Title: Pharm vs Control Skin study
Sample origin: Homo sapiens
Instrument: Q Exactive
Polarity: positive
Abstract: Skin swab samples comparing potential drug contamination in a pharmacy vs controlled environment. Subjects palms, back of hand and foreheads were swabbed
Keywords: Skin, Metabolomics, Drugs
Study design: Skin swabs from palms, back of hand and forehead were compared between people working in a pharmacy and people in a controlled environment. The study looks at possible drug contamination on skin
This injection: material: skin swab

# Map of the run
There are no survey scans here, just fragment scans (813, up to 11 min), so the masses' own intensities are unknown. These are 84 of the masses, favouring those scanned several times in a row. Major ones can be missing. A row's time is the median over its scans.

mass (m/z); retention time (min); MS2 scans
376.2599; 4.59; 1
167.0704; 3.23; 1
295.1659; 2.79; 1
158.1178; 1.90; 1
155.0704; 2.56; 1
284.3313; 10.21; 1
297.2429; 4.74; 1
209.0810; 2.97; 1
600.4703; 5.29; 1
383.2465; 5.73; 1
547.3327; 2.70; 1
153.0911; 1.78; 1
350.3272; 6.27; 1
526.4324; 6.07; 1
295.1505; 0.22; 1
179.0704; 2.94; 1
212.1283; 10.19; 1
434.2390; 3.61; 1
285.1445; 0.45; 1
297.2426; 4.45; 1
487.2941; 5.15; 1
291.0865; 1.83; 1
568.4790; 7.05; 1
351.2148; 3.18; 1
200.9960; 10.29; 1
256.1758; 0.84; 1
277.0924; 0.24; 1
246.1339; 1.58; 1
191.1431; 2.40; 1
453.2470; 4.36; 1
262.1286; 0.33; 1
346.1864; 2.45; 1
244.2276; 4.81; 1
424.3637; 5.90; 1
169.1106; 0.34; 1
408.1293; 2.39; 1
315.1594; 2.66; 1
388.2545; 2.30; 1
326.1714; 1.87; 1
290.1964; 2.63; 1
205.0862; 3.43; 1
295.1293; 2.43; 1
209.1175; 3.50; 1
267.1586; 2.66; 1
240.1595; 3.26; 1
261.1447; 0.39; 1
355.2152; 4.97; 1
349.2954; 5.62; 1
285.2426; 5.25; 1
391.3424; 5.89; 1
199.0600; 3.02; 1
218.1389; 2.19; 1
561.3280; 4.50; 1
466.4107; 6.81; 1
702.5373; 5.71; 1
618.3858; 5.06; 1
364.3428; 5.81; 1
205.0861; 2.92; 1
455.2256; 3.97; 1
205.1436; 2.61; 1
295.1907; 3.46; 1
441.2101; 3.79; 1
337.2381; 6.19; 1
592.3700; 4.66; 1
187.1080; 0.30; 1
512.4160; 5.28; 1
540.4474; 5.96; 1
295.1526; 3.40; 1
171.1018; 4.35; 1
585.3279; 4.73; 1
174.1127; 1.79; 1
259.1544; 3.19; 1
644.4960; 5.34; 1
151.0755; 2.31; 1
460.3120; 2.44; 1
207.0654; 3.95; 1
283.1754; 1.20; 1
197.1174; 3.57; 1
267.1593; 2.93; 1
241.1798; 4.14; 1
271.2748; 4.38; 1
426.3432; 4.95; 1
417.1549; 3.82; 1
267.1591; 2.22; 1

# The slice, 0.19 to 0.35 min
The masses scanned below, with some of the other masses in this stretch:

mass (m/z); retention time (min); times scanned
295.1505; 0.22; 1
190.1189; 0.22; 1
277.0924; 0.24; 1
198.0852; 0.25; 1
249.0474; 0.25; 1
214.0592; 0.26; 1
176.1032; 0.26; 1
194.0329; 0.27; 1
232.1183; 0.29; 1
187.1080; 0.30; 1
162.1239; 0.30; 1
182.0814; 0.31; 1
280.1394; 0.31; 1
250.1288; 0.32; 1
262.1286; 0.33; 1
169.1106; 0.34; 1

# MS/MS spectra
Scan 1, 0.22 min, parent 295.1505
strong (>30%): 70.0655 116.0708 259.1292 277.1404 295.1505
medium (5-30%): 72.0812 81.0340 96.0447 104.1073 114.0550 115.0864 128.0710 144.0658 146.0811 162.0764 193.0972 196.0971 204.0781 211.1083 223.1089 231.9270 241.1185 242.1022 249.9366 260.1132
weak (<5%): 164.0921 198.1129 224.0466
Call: Ion C11H23N2O7+, likely [M+H]+ of C11H22N2O7; structure open. Confidence 0.98. Likely class: Carboxylic acids and derivatives.
Chance of each structure for C11H22N2O7 [M+H]+:
  NCCCC(NCC(=O)C(O)C(O)C(O)CO)C(=O)O, p=0.15
  NC(CCCNCC(=O)C(O)C(O)C(O)CO)C(=O)O (in silico), p=0.12
  NC(CCCNCC1(O)OCC(O)C(O)C1O)C(=O)O, p=0.04
  other, p=0.69
Peak formulas, by exact mass:
  295.1505: C11H23N2O7+ (precursor)
  277.1404: C11H21N2O6+
  260.1132: C11H18NO6+
  259.1292: C11H19N2O5+
  242.1022: C11H16NO5+
  241.1185: C11H17N2O4+
  223.1089: C11H15N2O3+
  211.1083: C10H15N2O3+
  198.1129: C10H16NO3+
  196.0971: C10H14NO3+
  193.0972: C10H13N2O2+
  164.0921: C6H14NO4+
  162.0764: C6H12NO4+
  146.0811: C6H12NO3+
  144.0658: C6H10NO3+
  128.0710: C6H10NO2+
  116.0708: C5H10NO2+
  115.0864: C5H11N2O+
  114.0550: C5H8NO2+
  104.1073: C5H14NO+
  96.0447: C5H6NO+
  81.0340: C5H5O+
  72.0812: C4H10N+
  70.0655: C4H8N+

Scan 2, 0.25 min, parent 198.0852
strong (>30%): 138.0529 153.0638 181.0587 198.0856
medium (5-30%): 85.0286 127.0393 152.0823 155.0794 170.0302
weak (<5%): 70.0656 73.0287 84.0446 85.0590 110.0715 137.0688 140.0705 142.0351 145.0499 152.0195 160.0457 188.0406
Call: Tentative: Citrulline (C6H13N3O3, [M+Na]+), NC(=O)NCCCC(N)C(=O)O, or a close isomer.
Peak formulas, by exact mass:
  198.0856: C6H13N3NaO3+ (precursor)
  181.0587: C6H10N2NaO3+
  155.0794: C5H12N2NaO2+
  153.0638: C5H10N2NaO2+
  138.0529: C5H9NNaO2+
  137.0688: C5H10N2NaO+

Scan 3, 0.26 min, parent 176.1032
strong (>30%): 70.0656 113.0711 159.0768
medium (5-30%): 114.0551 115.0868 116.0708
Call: Appears at about the same time as scan 2, and the two masses fit one molecule, C6H13N3O3, as [M+Na]+ there and [M+H]+ here. Level 2: Citrulline | C6H13N3O3 | [M+H]+ | NC(=O)NCCCC(N)C(=O)O.
Peak formulas, by exact mass:
  159.0768: C6H11N2O3+
  116.0708: C5H10NO2+ (piece *CCCC(N)C(=O)O)
  115.0868: C5H11N2O+
  114.0551: C5H8NO2+
  113.0711: C5H9N2O+
  70.0656: C4H8N+

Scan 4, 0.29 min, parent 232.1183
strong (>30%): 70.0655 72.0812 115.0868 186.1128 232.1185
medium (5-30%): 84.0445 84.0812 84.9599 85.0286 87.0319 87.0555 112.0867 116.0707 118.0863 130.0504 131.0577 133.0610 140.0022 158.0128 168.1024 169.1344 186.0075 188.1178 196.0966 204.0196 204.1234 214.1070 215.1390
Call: Composition C10H18NO5+; not identified further. Confidence 1.00. Likely class: Carboxylic acids and derivatives.
Peak formulas, by exact mass:
  232.1185: C10H18NO5+ (precursor)
  214.1070: C10H16NO4+
  204.1234: C9H18NO4+
  196.0966: C10H14NO3+
  186.1128: C9H16NO3+
  168.1024: C9H14NO2+
  130.0504: C5H8NO3+
  118.0863: C5H12NO2+
  116.0707: C5H10NO2+
  85.0286: C4H5O2+
  84.0812: C5H10N+
  84.0445: C4H6NO+
  72.0812: C4H10N+
  70.0655: C4H8N+

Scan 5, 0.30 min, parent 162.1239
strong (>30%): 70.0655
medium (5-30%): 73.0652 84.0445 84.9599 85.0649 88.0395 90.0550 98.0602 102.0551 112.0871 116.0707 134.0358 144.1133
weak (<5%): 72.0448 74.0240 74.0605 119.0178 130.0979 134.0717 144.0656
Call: Ion C6H16N3O2+, likely [M+H]+ of C6H15N3O2; structure open. Confidence 0.84.
Peak formulas, by exact mass:
  144.1133: C6H14N3O+
  130.0979: C5H12N3O+
  116.0707: C5H10NO2+
  112.0871: C5H10N3+
  102.0551: C4H8NO2+
  98.0602: C5H8NO+
  90.0550: C3H8NO2+
  88.0395: C3H6NO2+
  85.0649: C5H9O+
  84.0445: C4H6NO+
  74.0605: C3H8NO+
  74.0240: C2H4NO2+
  73.0652: C4H9O+
  72.0448: C3H6NO+
  70.0655: C4H8N+

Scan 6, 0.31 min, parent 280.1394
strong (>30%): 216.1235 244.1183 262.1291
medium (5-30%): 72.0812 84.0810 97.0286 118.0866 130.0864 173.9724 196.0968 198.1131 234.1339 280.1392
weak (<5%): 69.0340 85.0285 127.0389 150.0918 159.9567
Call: Level 3: related to the [M+H]+ ion of a known compound, CC(C)CC(NC(C=O)C(O)C(O)C(O)CO)C(=O)O, with -CH2 (-14.0157 Da). So [M+H]+ of C11H21NO7. Treat the relationship as a lead only.
Peak formulas, by exact mass:
  280.1392: C11H22NO7+ (precursor)
  262.1291: C11H20NO6+
  244.1183: C11H18NO5+
  234.1339: C10H20NO5+
  216.1235: C10H18NO4+
  198.1131: C10H16NO3+
  196.0968: C10H14NO3+
  150.0918: C9H12NO+
  127.0389: C6H7O3+
  118.0866: C5H12NO2+
  97.0286: C5H5O2+
  85.0285: C4H5O2+
  72.0812: C4H10N+

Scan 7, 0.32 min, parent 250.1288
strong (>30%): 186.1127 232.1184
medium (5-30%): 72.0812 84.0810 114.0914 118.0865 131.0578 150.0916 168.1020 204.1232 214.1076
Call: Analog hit: a known compound | CC(C)CC(NC(C=O)C(O)C(O)C(O)CO)C(=O)O | [M+H]+ | delta -44.0262 | -C2H4O. So [M+H]+ of C10H19NO6. The scaffold is a hypothesis.
Peak formulas, by exact mass:
  232.1184: C10H18NO5+
  214.1076: C10H16NO4+
  204.1232: C9H18NO4+
  186.1127: C9H16NO3+
  168.1020: C9H14NO2+
  150.0916: C9H12NO+
  114.0914: C6H12NO+
  84.0810: C5H10N+

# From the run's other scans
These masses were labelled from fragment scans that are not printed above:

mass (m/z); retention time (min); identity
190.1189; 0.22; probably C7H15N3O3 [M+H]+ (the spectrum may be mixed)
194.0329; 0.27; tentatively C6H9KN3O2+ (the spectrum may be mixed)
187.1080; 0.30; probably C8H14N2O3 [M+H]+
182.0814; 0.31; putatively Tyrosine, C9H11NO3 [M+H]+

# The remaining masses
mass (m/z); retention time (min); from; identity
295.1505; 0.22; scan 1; probably C11H22N2O7 [M+H]+
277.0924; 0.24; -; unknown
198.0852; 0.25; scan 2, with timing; probably [M+Na]+ of the molecule that gives 176.1032 (putatively Citrulline)
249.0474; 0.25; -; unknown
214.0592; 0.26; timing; probably [M+K]+ of the molecule that gives 176.1032 (putatively Citrulline)
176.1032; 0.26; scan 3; putatively Citrulline, C6H13N3O3 [M+H]+
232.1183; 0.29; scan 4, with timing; probably [M+H-H2O]+ of the molecule that gives 250.1288 (C10H19NO6)
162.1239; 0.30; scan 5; probably C6H15N3O2 [M+H]+
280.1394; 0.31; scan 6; probably C11H21NO7 [M+H]+
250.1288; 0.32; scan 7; probably C10H19NO6 [M+H]+
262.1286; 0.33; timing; probably [M+H-H2O]+ of the molecule that gives 280.1394 (C11H21NO7)
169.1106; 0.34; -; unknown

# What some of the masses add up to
- At 0.26 min, 3 masses probably come from one molecule, putatively Citrulline (C6H13N3O3): 176.1032 [M+H]+, 198.0852 [M+Na]+ and 214.0592 [M+K]+.
- At 0.31 min, 2 masses probably come from one molecule, C11H21NO7: 280.1394 [M+H]+ and 262.1286 [M+H-H2O]+.
- At 0.32 min, 2 masses probably come from one molecule, C10H19NO6: 250.1288 [M+H]+ and 232.1183 [M+H-H2O]+.